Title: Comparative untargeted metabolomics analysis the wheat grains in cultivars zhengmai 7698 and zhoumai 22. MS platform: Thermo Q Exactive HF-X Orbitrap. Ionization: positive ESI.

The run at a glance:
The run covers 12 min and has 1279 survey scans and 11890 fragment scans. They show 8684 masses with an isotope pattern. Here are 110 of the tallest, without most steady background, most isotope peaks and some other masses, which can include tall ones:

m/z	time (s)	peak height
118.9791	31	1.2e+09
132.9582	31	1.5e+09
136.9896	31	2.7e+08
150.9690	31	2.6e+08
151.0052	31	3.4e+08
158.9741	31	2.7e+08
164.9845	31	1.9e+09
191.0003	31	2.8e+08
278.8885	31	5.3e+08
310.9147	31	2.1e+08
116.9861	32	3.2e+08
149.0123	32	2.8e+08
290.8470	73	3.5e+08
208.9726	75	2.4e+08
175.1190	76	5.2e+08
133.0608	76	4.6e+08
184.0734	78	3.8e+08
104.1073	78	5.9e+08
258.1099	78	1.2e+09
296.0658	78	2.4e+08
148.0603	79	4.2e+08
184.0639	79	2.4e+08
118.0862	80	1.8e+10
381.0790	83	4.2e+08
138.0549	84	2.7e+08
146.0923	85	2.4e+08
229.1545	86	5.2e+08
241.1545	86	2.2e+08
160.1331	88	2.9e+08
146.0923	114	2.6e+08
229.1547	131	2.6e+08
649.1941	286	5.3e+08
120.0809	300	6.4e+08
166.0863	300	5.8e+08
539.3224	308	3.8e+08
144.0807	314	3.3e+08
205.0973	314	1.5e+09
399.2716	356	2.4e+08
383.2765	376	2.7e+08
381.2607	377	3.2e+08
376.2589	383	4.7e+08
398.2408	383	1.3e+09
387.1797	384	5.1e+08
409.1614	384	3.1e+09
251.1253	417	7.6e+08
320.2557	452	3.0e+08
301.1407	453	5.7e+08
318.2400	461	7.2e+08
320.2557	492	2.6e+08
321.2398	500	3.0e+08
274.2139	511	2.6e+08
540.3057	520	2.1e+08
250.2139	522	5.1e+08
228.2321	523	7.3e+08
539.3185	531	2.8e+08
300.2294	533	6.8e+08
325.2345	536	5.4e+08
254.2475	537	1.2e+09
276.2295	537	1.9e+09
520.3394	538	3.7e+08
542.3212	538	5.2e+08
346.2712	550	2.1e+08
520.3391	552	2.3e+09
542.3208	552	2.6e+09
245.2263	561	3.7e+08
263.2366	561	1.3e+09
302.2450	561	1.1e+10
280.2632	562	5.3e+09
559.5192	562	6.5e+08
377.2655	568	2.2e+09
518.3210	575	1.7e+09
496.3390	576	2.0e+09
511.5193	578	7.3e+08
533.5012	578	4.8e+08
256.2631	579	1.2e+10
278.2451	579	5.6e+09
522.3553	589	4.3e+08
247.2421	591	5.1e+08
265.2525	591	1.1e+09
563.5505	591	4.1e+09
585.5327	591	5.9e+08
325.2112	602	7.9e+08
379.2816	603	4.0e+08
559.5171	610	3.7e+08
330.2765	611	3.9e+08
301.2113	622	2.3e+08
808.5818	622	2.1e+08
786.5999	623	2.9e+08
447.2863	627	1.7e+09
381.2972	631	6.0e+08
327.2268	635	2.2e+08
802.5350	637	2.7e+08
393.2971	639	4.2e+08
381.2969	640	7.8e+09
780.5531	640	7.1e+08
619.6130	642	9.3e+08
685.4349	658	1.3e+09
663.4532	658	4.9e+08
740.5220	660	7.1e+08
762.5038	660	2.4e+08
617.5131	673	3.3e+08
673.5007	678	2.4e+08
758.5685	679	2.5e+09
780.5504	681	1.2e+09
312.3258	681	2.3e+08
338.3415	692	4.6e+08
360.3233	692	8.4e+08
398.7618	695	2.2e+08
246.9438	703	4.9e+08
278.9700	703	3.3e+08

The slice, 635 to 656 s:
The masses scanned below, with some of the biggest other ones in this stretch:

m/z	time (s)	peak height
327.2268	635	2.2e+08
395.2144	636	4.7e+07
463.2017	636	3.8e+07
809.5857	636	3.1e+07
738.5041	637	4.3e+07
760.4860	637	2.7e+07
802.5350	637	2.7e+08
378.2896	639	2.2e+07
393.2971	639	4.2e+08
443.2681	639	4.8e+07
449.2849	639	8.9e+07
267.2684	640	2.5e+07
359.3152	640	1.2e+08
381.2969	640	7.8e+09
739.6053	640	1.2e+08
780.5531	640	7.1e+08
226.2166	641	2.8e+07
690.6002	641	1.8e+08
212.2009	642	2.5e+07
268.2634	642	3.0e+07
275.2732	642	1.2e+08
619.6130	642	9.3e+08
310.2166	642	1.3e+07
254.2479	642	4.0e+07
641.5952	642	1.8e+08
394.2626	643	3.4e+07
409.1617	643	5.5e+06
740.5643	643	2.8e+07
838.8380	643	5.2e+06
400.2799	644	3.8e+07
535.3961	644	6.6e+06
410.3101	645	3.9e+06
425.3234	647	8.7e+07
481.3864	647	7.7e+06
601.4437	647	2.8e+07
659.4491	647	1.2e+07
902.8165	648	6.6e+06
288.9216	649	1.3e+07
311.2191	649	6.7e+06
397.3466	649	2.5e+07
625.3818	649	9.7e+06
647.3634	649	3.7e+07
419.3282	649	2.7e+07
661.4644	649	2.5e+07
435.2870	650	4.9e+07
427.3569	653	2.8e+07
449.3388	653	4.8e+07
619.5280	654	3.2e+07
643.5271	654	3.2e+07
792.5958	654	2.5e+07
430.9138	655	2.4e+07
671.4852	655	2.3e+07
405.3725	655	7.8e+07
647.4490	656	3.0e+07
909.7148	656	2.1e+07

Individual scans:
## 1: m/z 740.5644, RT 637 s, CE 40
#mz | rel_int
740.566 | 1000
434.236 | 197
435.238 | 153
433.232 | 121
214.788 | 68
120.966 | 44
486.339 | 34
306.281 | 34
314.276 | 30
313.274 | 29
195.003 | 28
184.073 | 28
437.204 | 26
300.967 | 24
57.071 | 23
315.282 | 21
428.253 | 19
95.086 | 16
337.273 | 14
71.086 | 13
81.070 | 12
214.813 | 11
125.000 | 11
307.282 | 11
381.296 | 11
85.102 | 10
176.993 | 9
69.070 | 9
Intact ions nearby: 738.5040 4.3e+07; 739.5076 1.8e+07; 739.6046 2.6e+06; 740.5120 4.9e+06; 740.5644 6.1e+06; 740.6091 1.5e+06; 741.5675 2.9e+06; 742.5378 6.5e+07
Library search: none. No formula scored well. Small ions: 95.086 C7H11+, 85.102 C6H13+, 81.070 C6H9+, 71.086 C5H11+, 57.071 C4H9+. The spectrum may be mixed.

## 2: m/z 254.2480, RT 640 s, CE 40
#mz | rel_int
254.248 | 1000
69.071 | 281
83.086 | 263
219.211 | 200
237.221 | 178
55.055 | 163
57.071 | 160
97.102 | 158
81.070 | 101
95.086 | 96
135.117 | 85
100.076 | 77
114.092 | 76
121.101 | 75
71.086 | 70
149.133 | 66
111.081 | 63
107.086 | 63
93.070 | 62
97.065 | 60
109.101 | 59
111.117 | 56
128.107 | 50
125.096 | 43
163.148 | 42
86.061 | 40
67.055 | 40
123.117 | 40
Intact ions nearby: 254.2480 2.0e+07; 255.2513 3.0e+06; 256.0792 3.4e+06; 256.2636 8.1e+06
Ion C16H32NO+, likely [M+H]+ of C16H31NO; structure open. Confidence 0.75. Class: Fatty Acyls.
Peak formulas, by exact mass:
- 55.055 C4H7+
- 57.071 C4H9+
- 67.055 C5H7+
- 69.071 C5H9+
- 71.086 C5H11+
- 81.070 C6H9+
- 83.086 C6H11+
- 86.061 C4H8NO+
- 93.070 C7H9+
- 95.086 C7H11+
- 97.065 C6H9O+
- 97.102 C7H13+
- 100.076 C5H10NO+
- 107.086 C8H11+
- 109.101 C8H13+
- 111.081 C7H11O+
- 111.117 C8H15+
- 114.092 C6H12NO+
- 121.101 C9H13+
- 123.117 C9H15+
- 125.096 C8H13O+
- 128.107 C7H14NO+
- 135.117 C10H15+
- 219.211 C16H27+ (H2O + NH3 lost)
- 237.221 C16H29O+ (NH3 lost)
- 254.248 C16H32NO+ (precursor)

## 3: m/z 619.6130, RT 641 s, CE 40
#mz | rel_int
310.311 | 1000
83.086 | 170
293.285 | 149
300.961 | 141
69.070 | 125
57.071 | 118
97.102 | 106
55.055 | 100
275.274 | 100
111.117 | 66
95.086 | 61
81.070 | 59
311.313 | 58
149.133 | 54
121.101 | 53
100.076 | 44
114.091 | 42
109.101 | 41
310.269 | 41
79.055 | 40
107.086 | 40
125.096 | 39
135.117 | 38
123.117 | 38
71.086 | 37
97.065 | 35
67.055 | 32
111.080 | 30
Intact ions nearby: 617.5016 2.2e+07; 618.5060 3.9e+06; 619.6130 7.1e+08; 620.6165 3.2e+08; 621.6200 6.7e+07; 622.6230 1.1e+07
Best ion formula, uncertain: C40H79N2O2+. Confidence 0.80. Class: Fatty Acyls.
Peak formulas, by exact mass:
- 55.055 C4H7+
- 57.071 C4H9+
- 69.070 C5H9+
- 81.070 C6H9+
- 83.086 C6H11+
- 95.086 C7H11+
- 97.102 C7H13+
- 100.076 C5H10NO+
- 109.101 C8H13+
- 111.117 C8H15+
- 114.091 C6H12NO+
- 121.101 C9H13+
- 149.133 C11H17+
- 275.274 C20H35+
- 293.285 C20H37O+
- 310.311 C20H40NO+

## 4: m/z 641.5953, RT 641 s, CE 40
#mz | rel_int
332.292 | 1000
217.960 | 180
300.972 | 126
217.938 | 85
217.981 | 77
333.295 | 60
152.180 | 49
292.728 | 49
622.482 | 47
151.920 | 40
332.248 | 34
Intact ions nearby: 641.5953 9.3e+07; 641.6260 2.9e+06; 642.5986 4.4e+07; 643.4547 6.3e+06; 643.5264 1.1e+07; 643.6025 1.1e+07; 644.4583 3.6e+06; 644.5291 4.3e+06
Best ion formula, uncertain: C40H78N2NaO2+. Another ion of the same compound would help confirm this. Confidence 0.79.
Peak formulas, by exact mass:
- 332.292 C20H39NNaO+

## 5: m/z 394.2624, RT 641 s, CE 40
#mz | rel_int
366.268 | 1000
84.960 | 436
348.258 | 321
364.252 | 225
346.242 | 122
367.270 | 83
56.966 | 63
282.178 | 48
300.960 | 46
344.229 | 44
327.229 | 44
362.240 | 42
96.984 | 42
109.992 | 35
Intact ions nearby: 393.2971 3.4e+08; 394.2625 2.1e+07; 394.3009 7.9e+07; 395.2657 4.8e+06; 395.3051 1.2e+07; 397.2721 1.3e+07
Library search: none. No formula scored well. Losses from the precursor: CO to 366.268, CH2O2 to 348.258. The spectrum may be mixed.

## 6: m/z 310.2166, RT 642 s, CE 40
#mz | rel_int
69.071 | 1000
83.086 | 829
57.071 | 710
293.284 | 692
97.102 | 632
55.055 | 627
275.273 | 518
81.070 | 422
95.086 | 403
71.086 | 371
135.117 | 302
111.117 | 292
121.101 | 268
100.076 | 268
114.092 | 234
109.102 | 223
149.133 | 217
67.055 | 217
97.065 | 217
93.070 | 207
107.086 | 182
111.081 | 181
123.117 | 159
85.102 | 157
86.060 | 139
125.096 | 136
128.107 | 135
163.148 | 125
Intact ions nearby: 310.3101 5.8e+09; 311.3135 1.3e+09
Best ion formula, uncertain: C21H28NO+. This spectrum alone may not be enough to confirm it. Confidence 0.63.
Peak formulas, by exact mass:
- 55.055 C4H7+
- 57.071 C4H9+
- 67.055 C5H7+
- 69.071 C5H9+
- 71.086 C5H11+
- 81.070 C6H9+
- 83.086 C6H11+
- 85.102 C6H13+
- 86.060 C4H8NO+
- 93.070 C7H9+
- 95.086 C7H11+
- 97.065 C6H9O+
- 97.102 C7H13+
- 100.076 C5H10NO+
- 107.086 C8H11+
- 109.102 C8H13+
- 111.081 C7H11O+
- 111.117 C8H15+
- 114.092 C6H12NO+
- 121.101 C9H13+
- 123.117 C9H15+
- 125.096 C8H13O+
- 128.107 C7H14NO+
- 135.117 C10H15+
- 149.133 C11H17+
- 163.148 C12H19+

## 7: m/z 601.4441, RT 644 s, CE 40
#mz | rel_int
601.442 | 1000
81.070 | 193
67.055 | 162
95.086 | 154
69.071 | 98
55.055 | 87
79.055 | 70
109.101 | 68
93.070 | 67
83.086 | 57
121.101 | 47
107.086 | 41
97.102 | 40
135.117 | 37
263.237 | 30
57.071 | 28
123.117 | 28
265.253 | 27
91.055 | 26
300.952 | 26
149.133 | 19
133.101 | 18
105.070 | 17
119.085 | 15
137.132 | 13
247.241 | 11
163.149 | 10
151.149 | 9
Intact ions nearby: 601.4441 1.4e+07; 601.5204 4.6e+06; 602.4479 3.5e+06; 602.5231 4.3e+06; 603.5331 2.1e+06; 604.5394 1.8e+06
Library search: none. Formula candidates: C37H61O6+, score 0.25. Small ions: 163.149 C12H19+, 149.133 C11H17+, 137.132 C10H17+, 135.117 C10H15+, 133.101 C10H13+, 123.117 C9H15+, 121.101 C9H13+, 119.085 C9H11+, 109.101 C8H13+, 107.086 C8H11+, 105.070 C8H9+, 97.102 C7H13+, 95.086 C7H11+, 93.070 C7H9+, 91.055 C7H7+, 83.086 C6H11+, 81.070 C6H9+, 79.055 C6H7+, 69.071 C5H9+, 67.055 C5H7+, 57.071 C4H9+, 55.055 C4H7+.

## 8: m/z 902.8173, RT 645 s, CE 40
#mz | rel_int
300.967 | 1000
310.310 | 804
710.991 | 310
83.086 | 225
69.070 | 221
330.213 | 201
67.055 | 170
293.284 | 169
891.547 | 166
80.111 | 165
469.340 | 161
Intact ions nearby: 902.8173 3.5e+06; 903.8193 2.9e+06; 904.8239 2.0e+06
The ion is C57H108NO6+.

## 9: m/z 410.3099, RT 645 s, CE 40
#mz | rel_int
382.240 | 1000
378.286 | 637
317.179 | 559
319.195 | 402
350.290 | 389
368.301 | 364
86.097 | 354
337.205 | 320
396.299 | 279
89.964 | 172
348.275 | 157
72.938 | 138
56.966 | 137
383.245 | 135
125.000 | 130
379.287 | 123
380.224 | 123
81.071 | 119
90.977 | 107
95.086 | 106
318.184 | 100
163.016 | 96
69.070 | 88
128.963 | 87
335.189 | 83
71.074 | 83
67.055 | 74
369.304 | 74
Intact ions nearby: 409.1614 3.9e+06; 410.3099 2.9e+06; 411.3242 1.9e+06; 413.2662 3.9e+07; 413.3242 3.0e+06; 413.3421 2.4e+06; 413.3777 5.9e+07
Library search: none. No formula scored well. Losses from the precursor: CH4O to 378.286, C2H2O to 368.301, C2H4O2 to 350.290. Small ions: 95.086 C7H11+, 86.097 C5H12N+, 81.071 C6H9+, 69.070 C5H9+, 67.055 C5H7+.

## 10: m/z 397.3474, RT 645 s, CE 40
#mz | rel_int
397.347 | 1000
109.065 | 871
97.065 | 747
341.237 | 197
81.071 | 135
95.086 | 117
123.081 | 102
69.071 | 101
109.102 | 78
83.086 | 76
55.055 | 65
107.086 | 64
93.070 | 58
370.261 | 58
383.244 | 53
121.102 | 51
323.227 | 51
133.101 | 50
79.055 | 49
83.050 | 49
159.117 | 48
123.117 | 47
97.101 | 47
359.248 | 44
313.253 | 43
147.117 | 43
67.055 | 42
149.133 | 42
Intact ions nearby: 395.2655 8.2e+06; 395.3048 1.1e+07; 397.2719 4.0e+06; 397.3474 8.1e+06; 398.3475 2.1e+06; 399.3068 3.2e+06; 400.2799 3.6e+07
Ion C28H45O+, likely [M+H]+ of C28H44O; structure open. Confidence 0.95. Class: Steroids and steroid derivatives.
Peak formulas, by exact mass:
- 55.055 C4H7+
- 67.055 C5H7+
- 69.071 C5H9+
- 79.055 C6H7+
- 81.071 C6H9+
- 83.050 C5H7O+
- 83.086 C6H11+
- 93.070 C7H9+
- 95.086 C7H11+
- 97.065 C6H9O+
- 97.101 C7H13+
- 107.086 C8H11+
- 109.065 C7H9O+
- 109.102 C8H13+
- 121.102 C9H13+
- 123.081 C8H11O+
- 123.117 C9H15+
- 133.101 C10H13+
- 147.117 C11H15+
- 149.133 C11H17+
- 159.117 C12H15+
- 313.253 C22H33O+ (C6H12 lost)
- 397.347 C28H45O+ (precursor)

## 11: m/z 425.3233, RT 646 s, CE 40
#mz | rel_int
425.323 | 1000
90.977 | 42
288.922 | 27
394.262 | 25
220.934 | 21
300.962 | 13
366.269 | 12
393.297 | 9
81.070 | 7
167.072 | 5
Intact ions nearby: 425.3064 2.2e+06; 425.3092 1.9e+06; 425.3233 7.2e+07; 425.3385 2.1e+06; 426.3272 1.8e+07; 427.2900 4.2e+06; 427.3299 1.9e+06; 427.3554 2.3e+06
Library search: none. No formula scored well. Losses from the precursor: CH4O to 393.297. Small ions: 81.070 C6H9+.

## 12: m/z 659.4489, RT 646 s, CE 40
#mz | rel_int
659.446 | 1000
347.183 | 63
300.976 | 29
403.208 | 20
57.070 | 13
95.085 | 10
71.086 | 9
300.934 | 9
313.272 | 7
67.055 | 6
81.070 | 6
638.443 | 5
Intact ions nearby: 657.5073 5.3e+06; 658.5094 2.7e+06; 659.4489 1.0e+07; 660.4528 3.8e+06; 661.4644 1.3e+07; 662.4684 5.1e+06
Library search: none. No formula scored well. Small ions: 95.085 C7H11+, 81.070 C6H9+, 71.086 C5H11+, 67.055 C5H7+, 57.070 C4H9+.

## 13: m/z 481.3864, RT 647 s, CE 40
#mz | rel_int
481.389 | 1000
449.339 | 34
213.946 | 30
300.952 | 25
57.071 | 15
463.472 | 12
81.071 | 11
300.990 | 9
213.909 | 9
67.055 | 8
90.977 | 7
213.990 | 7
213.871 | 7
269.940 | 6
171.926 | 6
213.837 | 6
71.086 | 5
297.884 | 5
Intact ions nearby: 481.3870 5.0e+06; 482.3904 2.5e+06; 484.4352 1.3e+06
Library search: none. No formula scored well. Small ions: 81.071 C6H9+, 71.086 C5H11+, 67.055 C5H7+, 57.071 C4H9+.

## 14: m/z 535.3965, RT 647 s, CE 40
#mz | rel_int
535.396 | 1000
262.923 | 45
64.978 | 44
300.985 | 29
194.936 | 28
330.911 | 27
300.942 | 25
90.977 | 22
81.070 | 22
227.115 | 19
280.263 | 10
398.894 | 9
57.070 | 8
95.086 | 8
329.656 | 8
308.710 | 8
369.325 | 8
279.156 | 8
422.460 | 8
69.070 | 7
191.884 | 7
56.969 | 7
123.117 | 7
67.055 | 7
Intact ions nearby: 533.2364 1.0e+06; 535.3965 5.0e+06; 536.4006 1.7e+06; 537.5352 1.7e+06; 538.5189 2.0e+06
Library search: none. No formula scored well. Small ions: 123.117 C9H15+, 95.086 C7H11+, 81.070 C6H9+, 69.070 C5H9+, 67.055 C5H7+, 57.070 C4H9+.

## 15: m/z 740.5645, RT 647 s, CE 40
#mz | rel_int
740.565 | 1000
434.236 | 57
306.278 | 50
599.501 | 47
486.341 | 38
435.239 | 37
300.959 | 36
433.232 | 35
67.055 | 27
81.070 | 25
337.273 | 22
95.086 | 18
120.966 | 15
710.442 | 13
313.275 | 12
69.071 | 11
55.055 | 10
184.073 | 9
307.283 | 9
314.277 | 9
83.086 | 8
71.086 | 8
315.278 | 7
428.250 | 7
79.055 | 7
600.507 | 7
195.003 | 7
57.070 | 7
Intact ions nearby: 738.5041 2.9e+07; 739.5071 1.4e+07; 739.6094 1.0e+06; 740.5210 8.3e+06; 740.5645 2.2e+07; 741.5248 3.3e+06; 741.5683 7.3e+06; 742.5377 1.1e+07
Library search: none. Formula candidates: C40H79NNaO9+, score 0.27. Small ions: 95.086 C7H11+, 83.086 C6H11+, 81.070 C6H9+, 79.055 C6H7+, 71.086 C5H11+, 69.071 C5H9+, 67.055 C5H7+, 57.070 C4H9+, 55.055 C4H7+.

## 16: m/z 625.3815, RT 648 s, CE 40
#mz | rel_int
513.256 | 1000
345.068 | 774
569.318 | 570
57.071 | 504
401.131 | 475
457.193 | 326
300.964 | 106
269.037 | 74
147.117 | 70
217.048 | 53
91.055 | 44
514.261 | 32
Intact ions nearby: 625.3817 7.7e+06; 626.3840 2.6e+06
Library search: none. No formula scored well. Losses from the precursor: C4H8 to 569.318. Small ions: 147.117 C11H15+, 57.071 C4H9+.

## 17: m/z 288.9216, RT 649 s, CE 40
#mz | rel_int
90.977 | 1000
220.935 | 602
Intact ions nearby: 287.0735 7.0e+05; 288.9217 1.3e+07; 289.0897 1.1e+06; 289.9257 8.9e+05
Likely inorganic or metal-containing ion. Confidence 0.80.

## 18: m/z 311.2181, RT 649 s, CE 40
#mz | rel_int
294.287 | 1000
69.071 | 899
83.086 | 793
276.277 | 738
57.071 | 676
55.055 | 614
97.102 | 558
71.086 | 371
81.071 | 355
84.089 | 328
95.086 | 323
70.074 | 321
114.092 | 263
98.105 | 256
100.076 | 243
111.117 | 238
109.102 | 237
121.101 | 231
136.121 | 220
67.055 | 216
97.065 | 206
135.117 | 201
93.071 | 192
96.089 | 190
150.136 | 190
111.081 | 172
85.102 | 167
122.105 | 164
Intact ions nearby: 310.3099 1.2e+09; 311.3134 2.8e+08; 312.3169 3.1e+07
Best ion formula, uncertain: C16H32NaO4+. Confidence 0.76. The spectrum may be mixed.
Peak formulas, by exact mass:
- 55.055 C4H7+
- 57.071 C4H9+
- 67.055 C5H7+
- 69.071 C5H9+
- 71.086 C5H11+
- 81.071 C6H9+
- 83.086 C6H11+
- 85.102 C6H13+
- 93.071 C7H9+
- 95.086 C7H11+
- 97.065 C6H9O+
- 97.102 C7H13+
- 109.102 C8H13+
- 111.081 C7H11O+
- 111.117 C8H15+
- 121.101 C9H13+
- 135.117 C10H15+

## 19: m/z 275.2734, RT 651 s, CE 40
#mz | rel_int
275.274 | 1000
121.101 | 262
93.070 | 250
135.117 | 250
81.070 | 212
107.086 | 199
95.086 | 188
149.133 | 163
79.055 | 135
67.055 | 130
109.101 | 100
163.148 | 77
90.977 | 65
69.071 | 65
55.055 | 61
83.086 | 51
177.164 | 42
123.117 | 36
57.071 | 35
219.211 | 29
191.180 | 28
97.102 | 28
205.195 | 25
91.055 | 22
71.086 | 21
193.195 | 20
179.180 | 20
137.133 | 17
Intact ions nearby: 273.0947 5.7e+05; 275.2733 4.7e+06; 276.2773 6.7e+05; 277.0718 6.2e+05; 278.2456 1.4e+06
Appears at about the same time as scan 3, which has this ion among its fragments, so it may be a piece formed before the scan. Without that clue: The ion is C20H35+. Confidence 1.00.
Peak formulas, by exact mass:
- 55.055 C4H7+
- 57.071 C4H9+
- 67.055 C5H7+
- 69.071 C5H9+
- 71.086 C5H11+
- 79.055 C6H7+
- 81.070 C6H9+
- 83.086 C6H11+
- 91.055 C7H7+
- 93.070 C7H9+
- 95.086 C7H11+
- 97.102 C7H13+
- 107.086 C8H11+
- 109.101 C8H13+
- 121.101 C9H13+
- 123.117 C9H15+
- 135.117 C10H15+
- 137.133 C10H17+
- 149.133 C11H17+
- 163.148 C12H19+
- 177.164 C13H21+ (C7H14 lost)
- 179.180 C13H23+ (C7H12 lost)
- 191.180 C14H23+ (C6H12 lost)
- 193.195 C14H25+ (C6H10 lost)
- 205.195 C15H25+ (C5H10 lost)
- 219.211 C16H27+ (C4H8 lost)
- 275.274 C20H35+ (precursor)

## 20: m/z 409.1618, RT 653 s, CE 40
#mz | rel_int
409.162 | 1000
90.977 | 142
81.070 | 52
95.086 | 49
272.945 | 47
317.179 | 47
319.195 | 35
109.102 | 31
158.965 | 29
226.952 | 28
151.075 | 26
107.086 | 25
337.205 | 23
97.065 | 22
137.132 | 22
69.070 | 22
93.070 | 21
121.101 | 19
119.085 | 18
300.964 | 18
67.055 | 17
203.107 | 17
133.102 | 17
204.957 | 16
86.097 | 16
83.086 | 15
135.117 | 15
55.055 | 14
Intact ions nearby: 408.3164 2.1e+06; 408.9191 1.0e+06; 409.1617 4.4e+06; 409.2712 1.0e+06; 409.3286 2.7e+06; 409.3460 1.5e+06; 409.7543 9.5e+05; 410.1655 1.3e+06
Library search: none. No formula scored well. Small ions: 137.132 C10H17+, 135.117 C10H15+, 133.102 C10H13+, 121.101 C9H13+, 109.102 C8H13+, 107.086 C8H11+, 97.065 C6H9O+, 95.086 C7H11+, 93.070 C7H9+, 86.097 C5H12N+, 83.086 C6H11+, 81.070 C6H9+, 69.070 C5H9+, 67.055 C5H7+, 55.055 C4H7+. The spectrum may be mixed.

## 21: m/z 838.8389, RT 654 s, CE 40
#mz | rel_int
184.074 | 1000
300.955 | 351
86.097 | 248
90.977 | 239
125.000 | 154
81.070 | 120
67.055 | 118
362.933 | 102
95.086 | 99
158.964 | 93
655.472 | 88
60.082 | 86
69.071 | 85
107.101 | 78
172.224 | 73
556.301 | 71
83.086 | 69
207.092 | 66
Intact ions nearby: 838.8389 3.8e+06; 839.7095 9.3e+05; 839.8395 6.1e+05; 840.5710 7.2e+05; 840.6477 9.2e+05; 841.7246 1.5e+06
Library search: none. No formula scored well. Small ions: 95.086 C7H11+, 86.097 C5H12N+, 83.086 C6H11+, 81.070 C6H9+, 69.071 C5H9+, 67.055 C5H7+, 60.082 C3H10N+.

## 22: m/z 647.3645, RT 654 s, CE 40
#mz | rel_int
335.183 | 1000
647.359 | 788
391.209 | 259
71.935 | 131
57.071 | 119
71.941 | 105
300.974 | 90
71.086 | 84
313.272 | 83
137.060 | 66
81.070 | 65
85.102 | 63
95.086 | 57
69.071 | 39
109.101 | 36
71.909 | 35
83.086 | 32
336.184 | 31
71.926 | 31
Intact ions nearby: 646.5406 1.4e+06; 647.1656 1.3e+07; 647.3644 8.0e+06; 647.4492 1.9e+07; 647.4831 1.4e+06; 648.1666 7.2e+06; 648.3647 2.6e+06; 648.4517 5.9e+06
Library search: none. No formula scored well. Small ions: 95.086 C7H11+, 85.102 C6H13+, 81.070 C6H9+, 71.086 C5H11+, 57.071 C4H9+. The spectrum may be mixed.

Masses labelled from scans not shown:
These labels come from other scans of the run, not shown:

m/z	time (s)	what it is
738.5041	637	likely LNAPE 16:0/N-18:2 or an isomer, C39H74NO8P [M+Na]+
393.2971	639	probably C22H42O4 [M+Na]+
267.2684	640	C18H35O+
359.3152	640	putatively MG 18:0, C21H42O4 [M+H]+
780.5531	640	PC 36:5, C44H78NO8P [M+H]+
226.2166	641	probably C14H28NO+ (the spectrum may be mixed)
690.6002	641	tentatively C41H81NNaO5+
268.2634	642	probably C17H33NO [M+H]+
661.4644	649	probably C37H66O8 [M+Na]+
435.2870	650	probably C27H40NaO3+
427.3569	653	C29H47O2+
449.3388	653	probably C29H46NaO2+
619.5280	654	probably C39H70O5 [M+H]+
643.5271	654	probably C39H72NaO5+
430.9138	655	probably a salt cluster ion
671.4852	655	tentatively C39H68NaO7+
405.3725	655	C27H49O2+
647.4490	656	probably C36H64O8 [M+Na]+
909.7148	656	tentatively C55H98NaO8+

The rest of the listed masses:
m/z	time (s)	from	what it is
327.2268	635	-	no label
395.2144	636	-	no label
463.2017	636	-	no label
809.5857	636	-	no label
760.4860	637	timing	probably [M+2Na-H]+ of the molecule that gives 738.5041 (likely LNAPE 16:0/N-18:2 or an isomer)
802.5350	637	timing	probably [M+Na]+ of the molecule that gives 780.5531 (PC 36:5)
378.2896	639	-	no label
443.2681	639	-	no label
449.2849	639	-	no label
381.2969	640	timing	probably [M+Na]+ of the molecule that gives 359.3152 (putatively MG 18:0)
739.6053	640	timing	probably [2M+Na]+ of the molecule that gives 359.3152 (putatively MG 18:0)
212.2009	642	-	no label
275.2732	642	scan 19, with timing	C20H35+, probably an in-source fragment of the molecule that gives 619.6130 (tentatively C40H79N2O2+)
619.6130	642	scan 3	tentatively C40H79N2O2+
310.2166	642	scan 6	tentatively C21H28NO+
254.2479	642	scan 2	probably C16H31NO [M+H]+
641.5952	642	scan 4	tentatively C40H78N2NaO2+
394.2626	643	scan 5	no label
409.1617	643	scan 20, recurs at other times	no label (perhaps background, or a peak's tail)
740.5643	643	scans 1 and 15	no label
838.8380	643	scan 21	no label
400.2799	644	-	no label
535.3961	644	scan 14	no label
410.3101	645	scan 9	no label
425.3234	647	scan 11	no label
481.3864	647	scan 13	no label
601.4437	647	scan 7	no label
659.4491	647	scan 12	no label
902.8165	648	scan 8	probably C57H108NO6+
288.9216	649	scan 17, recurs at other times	probably an inorganic or metal-containing ion (perhaps background, or a peak's tail)
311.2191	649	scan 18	tentatively C16H32NaO4+ (the spectrum may be mixed)
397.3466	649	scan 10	probably C28H44O [M+H]+
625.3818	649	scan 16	no label
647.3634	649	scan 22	no label
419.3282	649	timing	probably [M+Na]+ of the molecule that gives 397.3466 (C28H44O)
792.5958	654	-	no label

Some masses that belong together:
- At 637 s, 2 masses probably come from one molecule, likely LNAPE 16:0/N-18:2 or an isomer (C39H74NO8P): 738.5041 [M+Na]+ and 760.4860 [M+2Na-H]+.
- At 640 s, 3 masses probably come from one molecule, putatively MG 18:0 (C21H42O4): 359.3152 [M+H]+, 381.2969 [M+Na]+ and 739.6053 [2M+Na]+.
- At 640 s, 2 masses probably come from one molecule, PC 36:5 (C44H78NO8P): 780.5531 [M+H]+ and 802.5350 [M+Na]+.
- At 649 s, 2 masses probably come from one molecule, C28H44O: 397.3466 [M+H]+ and 419.3282 [M+Na]+.